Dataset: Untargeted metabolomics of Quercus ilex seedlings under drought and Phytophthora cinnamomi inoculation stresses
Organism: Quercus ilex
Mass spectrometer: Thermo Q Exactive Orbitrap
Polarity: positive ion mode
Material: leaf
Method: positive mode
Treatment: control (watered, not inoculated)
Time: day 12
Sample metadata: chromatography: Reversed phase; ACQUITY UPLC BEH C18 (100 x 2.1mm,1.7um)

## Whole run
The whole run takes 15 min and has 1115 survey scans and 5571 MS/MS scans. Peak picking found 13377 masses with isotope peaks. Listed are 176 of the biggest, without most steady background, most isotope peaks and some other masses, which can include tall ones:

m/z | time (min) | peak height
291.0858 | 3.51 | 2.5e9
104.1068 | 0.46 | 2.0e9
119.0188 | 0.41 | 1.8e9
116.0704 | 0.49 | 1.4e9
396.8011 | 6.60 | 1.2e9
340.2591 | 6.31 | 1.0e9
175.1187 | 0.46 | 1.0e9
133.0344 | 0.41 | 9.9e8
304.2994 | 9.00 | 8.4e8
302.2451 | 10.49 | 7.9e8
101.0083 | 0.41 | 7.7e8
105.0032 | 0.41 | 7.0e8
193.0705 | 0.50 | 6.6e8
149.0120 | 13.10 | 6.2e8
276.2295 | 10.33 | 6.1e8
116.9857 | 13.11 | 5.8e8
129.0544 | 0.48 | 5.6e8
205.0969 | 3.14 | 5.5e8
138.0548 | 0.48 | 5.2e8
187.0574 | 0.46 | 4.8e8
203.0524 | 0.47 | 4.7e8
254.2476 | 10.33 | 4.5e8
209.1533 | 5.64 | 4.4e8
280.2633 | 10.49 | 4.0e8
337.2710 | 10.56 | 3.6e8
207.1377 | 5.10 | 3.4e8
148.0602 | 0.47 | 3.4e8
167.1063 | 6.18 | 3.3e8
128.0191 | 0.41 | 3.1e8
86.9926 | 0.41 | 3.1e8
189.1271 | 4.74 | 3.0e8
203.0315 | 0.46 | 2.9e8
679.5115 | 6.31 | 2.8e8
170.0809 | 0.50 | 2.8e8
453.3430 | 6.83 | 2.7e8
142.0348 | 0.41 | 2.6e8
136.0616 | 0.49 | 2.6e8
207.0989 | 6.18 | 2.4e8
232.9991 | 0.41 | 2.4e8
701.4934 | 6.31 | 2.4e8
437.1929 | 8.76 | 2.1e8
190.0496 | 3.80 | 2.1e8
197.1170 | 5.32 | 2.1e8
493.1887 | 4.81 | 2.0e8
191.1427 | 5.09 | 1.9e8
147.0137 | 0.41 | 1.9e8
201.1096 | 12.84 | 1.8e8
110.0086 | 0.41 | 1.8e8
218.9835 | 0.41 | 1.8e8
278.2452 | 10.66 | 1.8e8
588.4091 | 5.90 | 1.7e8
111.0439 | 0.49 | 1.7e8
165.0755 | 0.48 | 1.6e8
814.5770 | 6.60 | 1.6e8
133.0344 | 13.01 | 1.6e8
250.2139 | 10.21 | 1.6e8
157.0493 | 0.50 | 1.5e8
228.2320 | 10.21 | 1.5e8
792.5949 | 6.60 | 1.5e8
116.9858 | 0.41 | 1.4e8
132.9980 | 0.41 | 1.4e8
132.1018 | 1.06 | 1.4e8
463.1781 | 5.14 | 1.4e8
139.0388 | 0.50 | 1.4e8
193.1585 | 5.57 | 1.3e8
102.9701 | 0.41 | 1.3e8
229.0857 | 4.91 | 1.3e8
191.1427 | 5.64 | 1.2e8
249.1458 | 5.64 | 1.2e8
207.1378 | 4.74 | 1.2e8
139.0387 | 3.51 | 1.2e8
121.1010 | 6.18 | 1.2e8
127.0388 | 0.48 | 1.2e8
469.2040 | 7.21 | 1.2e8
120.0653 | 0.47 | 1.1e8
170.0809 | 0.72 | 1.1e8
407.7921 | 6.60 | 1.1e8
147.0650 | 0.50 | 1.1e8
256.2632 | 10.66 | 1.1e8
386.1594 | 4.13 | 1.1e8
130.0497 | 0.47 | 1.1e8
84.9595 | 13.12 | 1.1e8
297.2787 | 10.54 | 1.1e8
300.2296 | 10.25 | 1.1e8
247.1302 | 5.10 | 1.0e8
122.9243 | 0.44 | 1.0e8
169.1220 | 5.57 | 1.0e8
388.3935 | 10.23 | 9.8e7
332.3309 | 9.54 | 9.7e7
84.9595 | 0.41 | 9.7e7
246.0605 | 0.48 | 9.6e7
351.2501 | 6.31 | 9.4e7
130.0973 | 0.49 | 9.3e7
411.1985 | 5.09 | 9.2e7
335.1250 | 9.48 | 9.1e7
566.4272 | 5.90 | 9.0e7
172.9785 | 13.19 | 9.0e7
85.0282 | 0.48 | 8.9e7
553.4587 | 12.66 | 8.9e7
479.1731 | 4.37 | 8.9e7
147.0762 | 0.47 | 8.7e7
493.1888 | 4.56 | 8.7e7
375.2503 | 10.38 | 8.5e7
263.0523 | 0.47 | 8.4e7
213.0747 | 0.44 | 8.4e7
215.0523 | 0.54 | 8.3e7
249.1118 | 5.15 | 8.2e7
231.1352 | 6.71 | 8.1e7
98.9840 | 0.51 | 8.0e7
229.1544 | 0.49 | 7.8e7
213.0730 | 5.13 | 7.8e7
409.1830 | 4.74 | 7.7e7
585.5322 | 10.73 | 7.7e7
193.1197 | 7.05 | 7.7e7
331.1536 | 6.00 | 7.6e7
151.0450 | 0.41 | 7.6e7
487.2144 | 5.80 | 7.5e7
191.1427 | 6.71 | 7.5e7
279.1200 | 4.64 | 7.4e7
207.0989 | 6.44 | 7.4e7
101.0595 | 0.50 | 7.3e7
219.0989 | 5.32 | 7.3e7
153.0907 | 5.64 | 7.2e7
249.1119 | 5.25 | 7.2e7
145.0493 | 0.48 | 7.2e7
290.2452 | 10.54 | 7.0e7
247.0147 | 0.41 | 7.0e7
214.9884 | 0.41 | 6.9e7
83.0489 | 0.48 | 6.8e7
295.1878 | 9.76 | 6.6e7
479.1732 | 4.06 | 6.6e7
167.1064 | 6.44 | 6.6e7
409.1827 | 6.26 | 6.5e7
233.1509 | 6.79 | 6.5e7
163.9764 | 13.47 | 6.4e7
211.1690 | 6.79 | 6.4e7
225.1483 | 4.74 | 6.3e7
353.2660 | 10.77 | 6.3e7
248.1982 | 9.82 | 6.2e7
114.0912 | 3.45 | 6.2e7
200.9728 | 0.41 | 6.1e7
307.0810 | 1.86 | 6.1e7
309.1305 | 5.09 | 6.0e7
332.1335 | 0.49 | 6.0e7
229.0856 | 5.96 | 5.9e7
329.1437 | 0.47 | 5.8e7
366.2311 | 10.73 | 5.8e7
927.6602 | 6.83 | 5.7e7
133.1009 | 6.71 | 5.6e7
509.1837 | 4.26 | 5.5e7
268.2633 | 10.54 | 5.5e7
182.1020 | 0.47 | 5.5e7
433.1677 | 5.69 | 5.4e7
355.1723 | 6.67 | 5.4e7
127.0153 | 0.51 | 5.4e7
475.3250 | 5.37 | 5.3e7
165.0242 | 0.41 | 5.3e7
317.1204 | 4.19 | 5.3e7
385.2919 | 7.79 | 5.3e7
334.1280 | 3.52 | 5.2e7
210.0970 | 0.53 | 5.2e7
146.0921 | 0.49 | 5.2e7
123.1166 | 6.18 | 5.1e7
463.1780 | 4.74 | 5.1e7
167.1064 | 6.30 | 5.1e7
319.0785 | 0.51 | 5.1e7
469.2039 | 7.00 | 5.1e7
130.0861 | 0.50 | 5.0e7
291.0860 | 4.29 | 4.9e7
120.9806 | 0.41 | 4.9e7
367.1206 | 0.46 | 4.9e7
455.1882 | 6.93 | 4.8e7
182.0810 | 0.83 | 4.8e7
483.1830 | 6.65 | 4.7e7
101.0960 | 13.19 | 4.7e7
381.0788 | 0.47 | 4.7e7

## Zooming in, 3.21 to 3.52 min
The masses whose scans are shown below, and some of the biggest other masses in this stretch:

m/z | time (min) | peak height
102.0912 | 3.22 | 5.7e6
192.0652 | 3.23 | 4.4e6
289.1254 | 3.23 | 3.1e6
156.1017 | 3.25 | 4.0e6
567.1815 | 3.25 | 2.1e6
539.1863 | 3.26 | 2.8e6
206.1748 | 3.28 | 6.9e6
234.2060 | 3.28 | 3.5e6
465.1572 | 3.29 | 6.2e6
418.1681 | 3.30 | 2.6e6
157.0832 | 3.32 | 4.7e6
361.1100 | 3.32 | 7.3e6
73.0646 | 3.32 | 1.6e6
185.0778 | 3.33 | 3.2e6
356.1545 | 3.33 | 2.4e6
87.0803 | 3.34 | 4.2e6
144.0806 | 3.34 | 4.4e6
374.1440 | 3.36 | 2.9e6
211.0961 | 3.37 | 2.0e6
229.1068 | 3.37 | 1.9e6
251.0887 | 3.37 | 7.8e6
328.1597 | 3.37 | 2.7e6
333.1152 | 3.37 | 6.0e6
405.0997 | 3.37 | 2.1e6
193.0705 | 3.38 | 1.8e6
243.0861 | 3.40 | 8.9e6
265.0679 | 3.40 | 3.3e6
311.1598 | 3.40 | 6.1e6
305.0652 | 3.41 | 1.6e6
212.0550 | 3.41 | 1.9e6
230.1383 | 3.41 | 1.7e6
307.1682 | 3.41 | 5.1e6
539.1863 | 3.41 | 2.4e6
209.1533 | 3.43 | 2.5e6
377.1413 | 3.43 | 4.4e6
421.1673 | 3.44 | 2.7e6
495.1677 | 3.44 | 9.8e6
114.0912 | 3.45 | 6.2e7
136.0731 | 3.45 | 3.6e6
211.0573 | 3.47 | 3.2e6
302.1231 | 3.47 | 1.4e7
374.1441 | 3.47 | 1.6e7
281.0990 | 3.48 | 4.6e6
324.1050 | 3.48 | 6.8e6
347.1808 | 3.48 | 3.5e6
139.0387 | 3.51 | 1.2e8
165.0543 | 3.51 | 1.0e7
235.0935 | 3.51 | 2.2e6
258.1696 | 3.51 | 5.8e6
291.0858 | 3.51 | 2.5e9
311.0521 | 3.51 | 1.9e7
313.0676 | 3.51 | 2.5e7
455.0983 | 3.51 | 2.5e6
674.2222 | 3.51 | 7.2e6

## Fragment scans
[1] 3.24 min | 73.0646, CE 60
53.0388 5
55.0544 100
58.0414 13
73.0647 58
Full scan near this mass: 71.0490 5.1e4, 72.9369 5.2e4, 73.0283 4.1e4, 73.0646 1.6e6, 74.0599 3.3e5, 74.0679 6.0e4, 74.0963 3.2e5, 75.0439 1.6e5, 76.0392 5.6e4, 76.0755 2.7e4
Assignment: Ion C4H9O+, likely [M+H]+ of C4H8O; structure open. Estimated probability 0.95. Likely class: Organooxygen compounds.
Peaks:
55.0544: C4H7+ (loss of H2O)
73.0647: precursor
Candidates for C4H8O [M+H]+, with the chance of each:
Butanone, CCC(C)=O (0.30)
2-methylpropanal, CC(C)C=O (0.11)
other (0.59)

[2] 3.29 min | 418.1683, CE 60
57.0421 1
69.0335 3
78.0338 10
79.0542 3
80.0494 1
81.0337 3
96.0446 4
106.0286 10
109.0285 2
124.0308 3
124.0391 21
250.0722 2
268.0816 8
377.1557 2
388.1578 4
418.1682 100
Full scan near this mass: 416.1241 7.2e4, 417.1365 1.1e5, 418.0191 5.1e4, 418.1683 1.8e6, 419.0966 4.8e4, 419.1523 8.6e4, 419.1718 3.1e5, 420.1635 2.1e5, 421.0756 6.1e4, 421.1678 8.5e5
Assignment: Ion C18H28NO10+, likely [M+H]+ of C18H27NO10; structure open. Estimated probability 0.83.
Peaks:
69.0335: C4H5O+
78.0338: C5H4N+
79.0542: C6H7+
80.0494: C5H6N+
81.0337: C5H5O+
96.0446: C5H6NO+
106.0286: C6H4NO+
109.0285: C6H5O2+
124.0391: C6H6NO2+
268.0816: C12H14NO6+
418.1682: precursor
Candidates for C18H27NO10 [M+H]+, with the chance of each:
O=C(OCC1OC(OCCOCCOCCO)C(O)C(O)C1O)c1cccnc1 (in silico) (0.18)
other (0.82)

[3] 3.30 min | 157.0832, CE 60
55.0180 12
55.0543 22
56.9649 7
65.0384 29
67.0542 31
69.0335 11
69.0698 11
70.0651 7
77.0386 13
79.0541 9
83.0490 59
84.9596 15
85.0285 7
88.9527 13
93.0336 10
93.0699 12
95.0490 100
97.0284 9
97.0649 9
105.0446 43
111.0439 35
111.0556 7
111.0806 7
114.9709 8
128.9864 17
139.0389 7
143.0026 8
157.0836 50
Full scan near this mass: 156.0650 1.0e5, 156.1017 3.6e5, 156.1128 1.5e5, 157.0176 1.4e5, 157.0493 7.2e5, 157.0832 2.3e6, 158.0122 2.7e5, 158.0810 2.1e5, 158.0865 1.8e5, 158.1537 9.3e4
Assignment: Fragments with one fitting formula: 111.0556 C5H7N2O+, 111.0439 C6H7O2+, 97.0284 C5H5O2+, 85.0285 C4H5O2+, 83.0490 C5H7O+.

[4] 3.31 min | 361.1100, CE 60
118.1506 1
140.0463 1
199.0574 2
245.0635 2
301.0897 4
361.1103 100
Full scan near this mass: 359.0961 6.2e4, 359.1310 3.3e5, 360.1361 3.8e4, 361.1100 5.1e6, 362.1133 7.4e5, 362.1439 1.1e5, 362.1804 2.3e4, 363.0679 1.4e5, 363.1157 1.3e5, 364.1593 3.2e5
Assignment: Ion formula probably C13H22NaO10+. Estimated probability 0.82.
Peaks:
140.0463: C7H8O3+•
199.0574: C7H12NaO5+
245.0635: C8H14NaO7+
301.0897: C11H18NaO8+ (loss of C2H4O2)
361.1103: precursor
Candidates for C13H22O10 [M+Na]+, with the chance of each:
CC(=O)OCC(COC1OC(CO)C(O)C(O)C1O)OC(C)=O (0.11)
COC(=O)C1(OC)CC(O)C(O)C(C(OC(C)=O)C(O)CO)O1 (in silico) (0.06)
other (0.83)

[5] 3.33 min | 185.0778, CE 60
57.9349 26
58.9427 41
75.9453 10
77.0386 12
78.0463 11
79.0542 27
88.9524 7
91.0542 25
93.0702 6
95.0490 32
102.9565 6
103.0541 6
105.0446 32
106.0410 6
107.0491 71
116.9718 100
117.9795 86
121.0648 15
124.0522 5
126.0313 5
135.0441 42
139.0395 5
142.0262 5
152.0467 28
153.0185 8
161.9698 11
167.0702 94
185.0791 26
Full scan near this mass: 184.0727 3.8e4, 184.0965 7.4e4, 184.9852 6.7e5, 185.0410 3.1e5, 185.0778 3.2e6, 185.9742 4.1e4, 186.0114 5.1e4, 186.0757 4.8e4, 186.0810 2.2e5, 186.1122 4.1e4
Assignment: Fragments with one fitting formula: 105.0446 C6H5N2+.

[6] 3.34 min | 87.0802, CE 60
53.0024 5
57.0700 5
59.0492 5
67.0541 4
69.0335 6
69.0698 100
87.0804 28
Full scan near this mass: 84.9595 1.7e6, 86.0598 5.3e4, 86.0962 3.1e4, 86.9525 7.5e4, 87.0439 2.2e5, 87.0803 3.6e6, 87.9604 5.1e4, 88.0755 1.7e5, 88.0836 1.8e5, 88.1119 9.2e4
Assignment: Ion C5H11O+, likely [M+H]+ of C5H10O; structure open. Estimated probability 0.99.
Peaks:
57.0700: C4H9+ (loss of CH2O)
59.0492: C3H7O+ (loss of C2H4)
69.0698: C5H9+ (loss of H2O)
87.0804: precursor
Candidates for C5H10O [M+H]+, with the chance of each:
Cyclopentanol, OC1CCCC1 (0.25)
2-Methyltetrahydrofuran, CC1CCCO1 (0.05)
Isoprenol, C=C(C)CCO (0.04)
Tetrahydropyran, C1CCOCC1 (0.03)
other (0.63)

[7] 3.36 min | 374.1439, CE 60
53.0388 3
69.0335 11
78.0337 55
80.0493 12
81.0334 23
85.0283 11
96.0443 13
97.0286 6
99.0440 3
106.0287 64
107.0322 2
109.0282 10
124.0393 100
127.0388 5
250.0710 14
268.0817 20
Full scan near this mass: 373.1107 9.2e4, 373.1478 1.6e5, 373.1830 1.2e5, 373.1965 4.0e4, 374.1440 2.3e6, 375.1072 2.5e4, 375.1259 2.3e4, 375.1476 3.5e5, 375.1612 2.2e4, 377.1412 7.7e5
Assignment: Composition C16H24NO9+; not identified further. Estimated probability 0.99.
Peaks:
69.0335: C4H5O+
78.0337: C5H4N+
80.0493: C5H6N+
81.0334: C5H5O+
85.0283: C4H5O2+
96.0443: C5H6NO+
97.0286: C5H5O2+
106.0287: C6H4NO+
109.0282: C6H5O2+
124.0393: C6H6NO2+
127.0388: C6H7O3+
268.0817: C12H14NO6+

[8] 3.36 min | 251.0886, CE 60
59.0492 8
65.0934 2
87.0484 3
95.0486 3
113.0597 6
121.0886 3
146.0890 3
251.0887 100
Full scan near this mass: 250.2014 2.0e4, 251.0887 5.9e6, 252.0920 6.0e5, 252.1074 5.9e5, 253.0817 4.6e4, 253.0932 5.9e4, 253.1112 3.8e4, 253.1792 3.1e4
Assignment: Ion C11H16NaO5+, likely [M+Na]+ of C11H16O5; structure open. This ion alone may not settle the call. Estimated probability 0.92.
Peaks:
59.0492: C3H7O+
95.0486: C6H7O+
113.0597: C6H9O2+
251.0887: precursor

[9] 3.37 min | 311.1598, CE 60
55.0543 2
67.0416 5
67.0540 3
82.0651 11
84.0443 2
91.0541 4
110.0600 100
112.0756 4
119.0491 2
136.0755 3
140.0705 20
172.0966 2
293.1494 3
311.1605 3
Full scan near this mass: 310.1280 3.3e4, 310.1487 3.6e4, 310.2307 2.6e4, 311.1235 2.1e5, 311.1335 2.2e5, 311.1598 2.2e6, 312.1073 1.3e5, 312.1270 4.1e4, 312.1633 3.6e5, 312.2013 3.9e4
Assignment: Composition C15H23N2O5+; not identified further. Estimated probability 0.98.
Peaks:
82.0651: C5H8N+
110.0600: C6H8NO+
140.0705: C7H10NO2+
311.1605: precursor

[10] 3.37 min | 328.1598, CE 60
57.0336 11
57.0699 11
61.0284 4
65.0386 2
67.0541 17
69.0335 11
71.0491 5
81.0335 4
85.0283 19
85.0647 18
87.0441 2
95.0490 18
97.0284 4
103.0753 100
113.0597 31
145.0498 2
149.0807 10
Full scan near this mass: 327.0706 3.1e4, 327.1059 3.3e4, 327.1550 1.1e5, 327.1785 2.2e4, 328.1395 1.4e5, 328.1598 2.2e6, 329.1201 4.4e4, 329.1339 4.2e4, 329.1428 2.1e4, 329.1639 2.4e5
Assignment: Ion C12H26NO9+, likely [M+NH4]+ of C12H22O9; structure open. Estimated probability 0.95.
Peaks:
57.0336: C3H5O+
57.0699: C4H9+
67.0541: C5H7+
69.0335: C4H5O+
71.0491: C4H7O+
81.0335: C5H5O+
85.0283: C4H5O2+
85.0647: C5H9O+
95.0490: C6H7O+
103.0753: C5H11O2+
113.0597: C6H9O2+
149.0807: C6H13O4+

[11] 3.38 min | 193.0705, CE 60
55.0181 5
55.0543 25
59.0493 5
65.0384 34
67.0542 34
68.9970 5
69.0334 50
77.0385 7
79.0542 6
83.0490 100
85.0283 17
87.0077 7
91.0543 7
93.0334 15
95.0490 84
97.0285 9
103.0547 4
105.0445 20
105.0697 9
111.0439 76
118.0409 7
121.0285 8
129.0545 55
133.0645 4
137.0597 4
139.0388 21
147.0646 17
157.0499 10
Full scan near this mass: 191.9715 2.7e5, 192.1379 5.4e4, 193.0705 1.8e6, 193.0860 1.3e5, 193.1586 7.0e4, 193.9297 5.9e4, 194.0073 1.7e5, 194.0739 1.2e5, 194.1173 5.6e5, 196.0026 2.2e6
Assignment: [M+H]+ of Quinic acid (C7H12O6); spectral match. O=C(O)C1(O)CC(O)C(O)C(O)C1. Class: Organooxygen compounds.
Peaks:
55.0543: C4H7+
65.0384: C5H5+
67.0542: C5H7+
69.0334: C4H5O+
83.0490: C5H7O+
85.0283: C4H5O2+
87.0077: C3H3O3+
93.0334: C6H5O+
95.0490: C6H7O+
97.0285: C5H5O2+
111.0439: C6H7O2+
121.0285: C7H5O2+
129.0545: C6H9O3+ (loss of CH2O2 + H2O)
139.0388: C7H7O3+ (loss of 3 H2O)
147.0646: C6H11O4+ (loss of CH2O2)

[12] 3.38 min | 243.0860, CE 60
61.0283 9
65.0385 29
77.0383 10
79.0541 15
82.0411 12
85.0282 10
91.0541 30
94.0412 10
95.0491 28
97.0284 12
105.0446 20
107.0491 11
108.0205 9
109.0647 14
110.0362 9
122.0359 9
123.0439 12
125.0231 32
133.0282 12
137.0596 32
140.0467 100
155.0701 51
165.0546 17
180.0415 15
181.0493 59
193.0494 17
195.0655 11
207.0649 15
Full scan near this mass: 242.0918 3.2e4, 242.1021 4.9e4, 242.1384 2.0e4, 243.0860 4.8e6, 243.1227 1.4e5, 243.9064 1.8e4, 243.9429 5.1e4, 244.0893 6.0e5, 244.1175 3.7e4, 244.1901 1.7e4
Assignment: Ion C11H15O6+, likely [M+H]+ of C11H14O6; structure open. Estimated probability 0.95. Likely class: Organooxygen compounds.
Peaks:
61.0283: C2H5O2+
65.0385: C5H5+
77.0383: C6H5+
79.0541: C6H7+
85.0282: C4H5O2+
91.0541: C7H7+
95.0491: C6H7O+
97.0284: C5H5O2+
107.0491: C7H7O+
109.0647: C7H9O+
123.0439: C7H7O2+
125.0231: C6H5O3+
133.0282: C8H5O2+
137.0596: C8H9O2+
140.0467: C7H8O3+•
155.0701: C8H11O3+ (loss of C3H4O3)
165.0546: C9H9O3+ (loss of C2H6O3)
180.0415: C9H8O4+•
181.0493: C9H9O4+ (loss of C2H6O2)
193.0494: C10H9O4+
195.0655: C10H11O4+ (loss of CH4O2)
207.0649: C11H11O4+ (loss of 2 H2O)
Candidates for C11H14O6 [M+H]+, with the chance of each:
2,3-dihydroxy-1-(4-hydroxy-3,5-dimethoxyphenyl)propan-1-one, COc1cc(C(=O)C(O)CO)cc(OC)c1O (0.48)
methyl 2-hydroxy-2-(4-hydroxy-3,5-dimethoxyphenyl)acetate, COC(=O)C(O)c1cc(OC)c(O)c(OC)c1 (0.04)
other (0.48)

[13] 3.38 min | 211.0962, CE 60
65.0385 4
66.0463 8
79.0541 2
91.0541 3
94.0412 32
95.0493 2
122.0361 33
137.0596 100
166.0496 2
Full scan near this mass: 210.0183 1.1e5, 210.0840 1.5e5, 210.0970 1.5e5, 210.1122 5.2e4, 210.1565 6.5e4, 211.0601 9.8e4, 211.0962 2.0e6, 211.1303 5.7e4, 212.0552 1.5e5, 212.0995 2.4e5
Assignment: Ion C11H15O4+, likely [M+H]+ of C11H14O4; structure open. Estimated probability 0.94. Likely class: Phenols.
Peaks:
94.0412: C6H6O+•
122.0361: C7H6O2+•
137.0596: C8H9O2+ (loss of C3H6O2)
Candidates for C11H14O4 [M+H]+, with the chance of each:
ethyl 2-(4-hydroxy-3-methoxyphenyl)acetate, CCOC(=O)Cc1ccc(O)c(OC)c1 (0.13)
other (0.87)

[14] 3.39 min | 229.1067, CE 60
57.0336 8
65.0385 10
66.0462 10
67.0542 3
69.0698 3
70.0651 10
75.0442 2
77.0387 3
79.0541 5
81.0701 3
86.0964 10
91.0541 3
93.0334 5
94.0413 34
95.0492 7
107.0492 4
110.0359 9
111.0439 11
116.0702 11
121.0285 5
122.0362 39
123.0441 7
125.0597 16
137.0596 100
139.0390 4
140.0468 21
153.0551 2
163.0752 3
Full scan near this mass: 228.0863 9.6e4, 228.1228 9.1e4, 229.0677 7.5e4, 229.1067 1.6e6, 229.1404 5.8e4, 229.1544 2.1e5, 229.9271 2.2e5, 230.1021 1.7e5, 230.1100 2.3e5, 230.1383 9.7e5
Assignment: Appears at about the same time as scan 8, and together they fit one molecule, C11H16O5, as [M+Na]+ there and [M+H]+ here. From this scan alone: Fragments with one fitting formula: 137.0596 C8H9O2+, 125.0597 C7H9O2+, 123.0441 C7H7O2+, 111.0439 C6H7O2+, 95.0492 C6H7O+, 86.0964 C5H12N+, 79.0541 C6H7+, 70.0651 C4H8N+, 65.0385 C5H5+, 57.0336 C3H5O+.

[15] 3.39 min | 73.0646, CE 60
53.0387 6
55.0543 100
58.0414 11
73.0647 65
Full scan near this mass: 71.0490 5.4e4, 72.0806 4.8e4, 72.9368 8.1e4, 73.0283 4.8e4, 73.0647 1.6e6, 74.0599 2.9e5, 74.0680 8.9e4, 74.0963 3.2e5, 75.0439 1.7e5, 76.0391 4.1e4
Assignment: Ion C4H9O+, likely [M+H]+ of C4H8O; structure open. Estimated probability 0.95. Likely class: Organooxygen compounds.
Peaks:
55.0543: C4H7+ (loss of H2O)
73.0647: precursor
Candidates for C4H8O [M+H]+, with the chance of each:
Butanone, CCC(C)=O (0.30)
2-methylpropanal, CC(C)C=O (0.11)
other (0.59)

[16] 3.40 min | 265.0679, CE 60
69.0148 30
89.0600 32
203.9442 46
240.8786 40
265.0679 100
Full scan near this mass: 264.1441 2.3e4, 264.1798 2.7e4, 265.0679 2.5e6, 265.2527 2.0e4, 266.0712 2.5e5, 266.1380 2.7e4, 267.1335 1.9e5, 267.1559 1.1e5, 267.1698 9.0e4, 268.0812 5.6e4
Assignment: Elutes with scan 12, and together they fit one molecule, C11H14O6, as [M+H]+ there and [M+Na]+ here. So this ion is probably C11H14NaO6+.

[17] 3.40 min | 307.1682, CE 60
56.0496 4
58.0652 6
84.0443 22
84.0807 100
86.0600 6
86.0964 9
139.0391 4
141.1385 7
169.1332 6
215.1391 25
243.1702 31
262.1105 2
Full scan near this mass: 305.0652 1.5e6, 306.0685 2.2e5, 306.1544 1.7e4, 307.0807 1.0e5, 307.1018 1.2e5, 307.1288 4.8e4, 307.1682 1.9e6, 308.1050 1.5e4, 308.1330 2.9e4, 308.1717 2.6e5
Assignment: Best formula C13H26N2O4S as [M+H]+; not identified further.
Peaks:
56.0496: C3H6N+
58.0652: C3H8N+
84.0443: C4H6NO+
84.0807: C5H10N+
86.0600: C4H8NO+
86.0964: C5H12N+
139.0391: C7H7O3+
141.1385: C8H17N2+
169.1332: C9H17N2O+
215.1391: C10H19N2O3+ (loss of C3H8OS)
243.1702: C12H23N2O3+ (loss of CH4OS)

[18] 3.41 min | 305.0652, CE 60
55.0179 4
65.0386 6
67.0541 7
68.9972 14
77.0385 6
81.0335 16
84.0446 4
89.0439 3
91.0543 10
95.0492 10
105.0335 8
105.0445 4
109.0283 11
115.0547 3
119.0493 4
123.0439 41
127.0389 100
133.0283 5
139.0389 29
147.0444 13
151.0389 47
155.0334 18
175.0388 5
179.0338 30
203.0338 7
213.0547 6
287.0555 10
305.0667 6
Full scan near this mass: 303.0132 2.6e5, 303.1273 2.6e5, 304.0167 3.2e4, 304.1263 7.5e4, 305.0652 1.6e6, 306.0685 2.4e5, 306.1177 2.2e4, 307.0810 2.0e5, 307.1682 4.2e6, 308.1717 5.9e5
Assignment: Ion C15H13O7+, likely [M+H]+ of C15H12O7; structure open. Estimated probability 0.95.
Peaks:
65.0386: C5H5+
67.0541: C5H7+
68.9972: C3HO2+
77.0385: C6H5+
81.0335: C5H5O+
91.0543: C7H7+
95.0492: C6H7O+
105.0335: C7H5O+
109.0283: C6H5O2+
123.0439: C7H7O2+
127.0389: C6H7O3+
133.0283: C8H5O2+
139.0389: C7H7O3+
147.0444: C9H7O2+
151.0389: C8H7O3+
155.0334: C7H7O4+
175.0388: C10H7O3+
179.0338: C9H7O4+
203.0338: C11H7O4+
213.0547: C13H9O3+ (loss of C2H4O4)
287.0555: C15H11O6+ (loss of H2O)
305.0667: precursor

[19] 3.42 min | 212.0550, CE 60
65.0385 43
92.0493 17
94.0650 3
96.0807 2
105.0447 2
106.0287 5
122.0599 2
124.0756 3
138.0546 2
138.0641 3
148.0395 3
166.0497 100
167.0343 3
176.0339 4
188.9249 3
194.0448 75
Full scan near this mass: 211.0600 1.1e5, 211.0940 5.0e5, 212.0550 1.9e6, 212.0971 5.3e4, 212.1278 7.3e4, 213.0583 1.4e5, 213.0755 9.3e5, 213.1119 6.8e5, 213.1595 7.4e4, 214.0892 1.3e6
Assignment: Ion C9H10NO5+, likely [M+H]+ of C9H9NO5; structure open. Estimated probability 0.98.
Peaks:
65.0385: C5H5+
92.0493: C6H6N+
106.0287: C6H4NO+
166.0497: C8H8NO3+ (loss of CH2O2)
194.0448: C9H8NO4+ (loss of H2O)
Candidates for C9H9NO5 [M+H]+, with the chance of each:
DIMBOA, COc1ccc2c(c1)OC(O)C(=O)N2O (0.22)
Betalamic acid, O=CC=C1C=C(C(=O)O)NC(C(=O)O)C1 (0.03)
other (0.75)

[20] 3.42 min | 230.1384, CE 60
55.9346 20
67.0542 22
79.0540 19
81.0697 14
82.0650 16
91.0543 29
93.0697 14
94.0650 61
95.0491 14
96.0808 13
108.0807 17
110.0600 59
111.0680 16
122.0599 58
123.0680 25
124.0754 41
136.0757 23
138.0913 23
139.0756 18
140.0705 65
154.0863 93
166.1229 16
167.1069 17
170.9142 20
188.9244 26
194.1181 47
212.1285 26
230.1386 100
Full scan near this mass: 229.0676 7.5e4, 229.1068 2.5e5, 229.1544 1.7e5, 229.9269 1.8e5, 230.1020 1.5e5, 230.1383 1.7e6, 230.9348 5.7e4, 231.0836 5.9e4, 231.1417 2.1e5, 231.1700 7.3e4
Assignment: Composition C11H20NO4+; not identified further. Estimated probability 0.99.
Peaks:
67.0542: C5H7+
79.0540: C6H7+
81.0697: C6H9+
82.0650: C5H8N+
91.0543: C7H7+
93.0697: C7H9+
94.0650: C6H8N+
95.0491: C6H7O+
96.0808: C6H10N+
108.0807: C7H10N+
110.0600: C6H8NO+
122.0599: C7H8NO+
123.0680: C7H9NO+•
124.0754: C7H10NO+
136.0757: C8H10NO+
138.0913: C8H12NO+ (loss of C3H8O3)
139.0756: C8H11O2+ (loss of C3H9NO2)
140.0705: C7H10NO2+ (loss of C4H10O2)
154.0863: C8H12NO2+ (loss of C3H8O2)
166.1229: C10H16NO+ (loss of CH2O2 + H2O)
167.1069: C10H15O2+ (loss of CH5NO2)
194.1181: C11H16NO2+ (loss of 2 H2O)
212.1285: C11H18NO3+ (loss of H2O)
230.1386: precursor

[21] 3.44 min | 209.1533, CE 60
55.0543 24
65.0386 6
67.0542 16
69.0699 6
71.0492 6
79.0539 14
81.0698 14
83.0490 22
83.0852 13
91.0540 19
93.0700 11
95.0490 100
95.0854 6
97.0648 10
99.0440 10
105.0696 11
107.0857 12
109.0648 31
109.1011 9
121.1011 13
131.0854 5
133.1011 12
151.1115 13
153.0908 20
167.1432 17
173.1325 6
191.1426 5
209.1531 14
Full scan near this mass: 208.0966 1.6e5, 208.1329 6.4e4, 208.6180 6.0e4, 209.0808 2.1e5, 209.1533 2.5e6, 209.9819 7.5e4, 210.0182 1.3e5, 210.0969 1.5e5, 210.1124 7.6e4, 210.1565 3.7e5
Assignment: Composition C13H21O2+; not identified further. Estimated probability 1.00.
Peaks:
55.0543: C4H7+
65.0386: C5H5+
67.0542: C5H7+
69.0699: C5H9+
71.0492: C4H7O+
79.0539: C6H7+
81.0698: C6H9+
83.0490: C5H7O+
83.0852: C6H11+
91.0540: C7H7+
93.0700: C7H9+
95.0490: C6H7O+
95.0854: C7H11+
97.0648: C6H9O+
99.0440: C5H7O2+
105.0696: C8H9+
107.0857: C8H11+
109.0648: C7H9O+
109.1011: C8H13+
121.1011: C9H13+ (loss of C4H8O2)
131.0854: C10H11+
133.1011: C10H13+ (loss of C3H8O2)
151.1115: C10H15O+ (loss of C3H6O)
153.0908: C9H13O2+ (loss of C4H8)
167.1432: C11H19O+ (loss of C2H2O)
173.1325: C13H17+ (loss of 2 H2O)
191.1426: C13H19O+ (loss of H2O)
209.1531: precursor

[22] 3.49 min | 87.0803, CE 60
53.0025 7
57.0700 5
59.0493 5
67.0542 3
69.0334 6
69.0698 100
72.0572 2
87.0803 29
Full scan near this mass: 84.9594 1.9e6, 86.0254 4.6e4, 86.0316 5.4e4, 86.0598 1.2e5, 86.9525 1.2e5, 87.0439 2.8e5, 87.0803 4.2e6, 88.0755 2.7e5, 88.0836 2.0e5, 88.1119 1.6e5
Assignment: Ion C5H11O+, likely [M+H]+ of C5H10O; structure open. Estimated probability 0.99.
Peaks:
57.0700: C4H9+ (loss of CH2O)
59.0493: C3H7O+ (loss of C2H4)
69.0698: C5H9+ (loss of H2O)
87.0803: precursor
Candidates for C5H10O [M+H]+, with the chance of each:
Cyclopentanol, OC1CCCC1 (0.25)
2-Methyltetrahydrofuran, CC1CCCO1 (0.05)
Isoprenol, C=C(C)CCO (0.04)
Tetrahydropyran, C1CCOCC1 (0.03)
other (0.63)

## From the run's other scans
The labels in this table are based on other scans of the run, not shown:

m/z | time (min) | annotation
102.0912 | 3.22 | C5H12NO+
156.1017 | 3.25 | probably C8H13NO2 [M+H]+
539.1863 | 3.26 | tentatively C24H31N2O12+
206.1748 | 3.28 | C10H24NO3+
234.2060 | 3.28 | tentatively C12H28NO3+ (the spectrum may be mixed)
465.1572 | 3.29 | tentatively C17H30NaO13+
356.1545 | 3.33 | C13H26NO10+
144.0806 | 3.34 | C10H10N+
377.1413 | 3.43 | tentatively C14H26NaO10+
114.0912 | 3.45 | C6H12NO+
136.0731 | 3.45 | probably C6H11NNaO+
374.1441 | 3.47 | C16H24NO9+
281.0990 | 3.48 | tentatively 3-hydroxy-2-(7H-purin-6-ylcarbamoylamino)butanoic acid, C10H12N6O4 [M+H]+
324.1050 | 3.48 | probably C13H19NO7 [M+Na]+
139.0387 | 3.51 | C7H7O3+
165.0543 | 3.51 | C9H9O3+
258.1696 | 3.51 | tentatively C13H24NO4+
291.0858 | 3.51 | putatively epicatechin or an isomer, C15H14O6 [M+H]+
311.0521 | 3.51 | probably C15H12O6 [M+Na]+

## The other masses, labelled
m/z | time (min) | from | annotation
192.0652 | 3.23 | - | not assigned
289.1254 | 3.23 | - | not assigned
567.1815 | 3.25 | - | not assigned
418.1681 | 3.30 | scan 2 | probably C18H27NO10 [M+H]+
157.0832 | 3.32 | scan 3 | not assigned
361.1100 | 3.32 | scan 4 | tentatively C13H22NaO10+
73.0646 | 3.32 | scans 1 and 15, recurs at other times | probably C4H8O [M+H]+ (perhaps background, or a peak's tail)
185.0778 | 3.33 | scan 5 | not assigned
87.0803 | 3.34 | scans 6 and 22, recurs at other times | probably C5H10O [M+H]+ (perhaps background, or a peak's tail)
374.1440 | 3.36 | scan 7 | C16H24NO9+
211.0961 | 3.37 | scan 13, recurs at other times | probably C11H14O4 [M+H]+ (perhaps background, or a peak's tail)
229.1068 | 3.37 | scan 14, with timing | probably [M+H]+ of the molecule that gives 251.0887 (C11H16O5)
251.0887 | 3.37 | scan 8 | probably C11H16O5 [M+Na]+
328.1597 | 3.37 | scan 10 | probably C12H22O9 [M+NH4]+
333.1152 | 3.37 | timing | probably [M+Na]+ of the molecule that gives 328.1597 (C12H22O9)
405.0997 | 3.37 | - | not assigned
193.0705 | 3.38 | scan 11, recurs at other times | putatively Quinic acid, C7H12O6 [M+H]+ (perhaps background, or a peak's tail)
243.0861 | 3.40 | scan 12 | probably C11H14O6 [M+H]+
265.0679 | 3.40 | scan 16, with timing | probably [M+Na]+ of the molecule that gives 243.0861 (C11H14O6)
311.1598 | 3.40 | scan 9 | C15H23N2O5+
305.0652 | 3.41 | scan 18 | probably C15H12O7 [M+H]+
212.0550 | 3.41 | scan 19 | probably C9H9NO5 [M+H]+
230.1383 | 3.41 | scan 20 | C11H20NO4+
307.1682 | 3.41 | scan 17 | probably C13H26N2O4S [M+H]+
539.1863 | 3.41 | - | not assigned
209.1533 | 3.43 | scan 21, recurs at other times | C13H21O2+ (perhaps background, or a peak's tail)
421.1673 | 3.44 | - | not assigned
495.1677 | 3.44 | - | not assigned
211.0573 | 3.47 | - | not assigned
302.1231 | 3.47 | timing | probably [M+H]+ of the molecule that gives 324.1050 (C13H19NO7)
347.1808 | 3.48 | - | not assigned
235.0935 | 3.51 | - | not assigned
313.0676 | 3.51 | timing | probably [M+Na]+ of the molecule that gives 291.0858 (putatively epicatechin or an isomer)
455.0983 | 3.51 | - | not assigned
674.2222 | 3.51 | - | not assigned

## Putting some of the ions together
- At 3.37 min, 2 masses probably come from one molecule, C11H16O5: 251.0887 [M+Na]+ and 229.1068 [M+H]+.
- At 3.37 min, 2 masses probably come from one molecule, C12H22O9: 328.1597 [M+NH4]+ and 333.1152 [M+Na]+.
- At 3.40 min, 2 masses probably come from one molecule, C11H14O6: 243.0861 [M+H]+ and 265.0679 [M+Na]+.
- At 3.48 min, 2 masses probably come from one molecule, C13H19NO7: 324.1050 [M+Na]+ and 302.1231 [M+H]+.
- At 3.51 min, 2 masses probably come from one molecule, putatively epicatechin or an isomer (C15H14O6): 291.0858 [M+H]+ and 313.0676 [M+Na]+.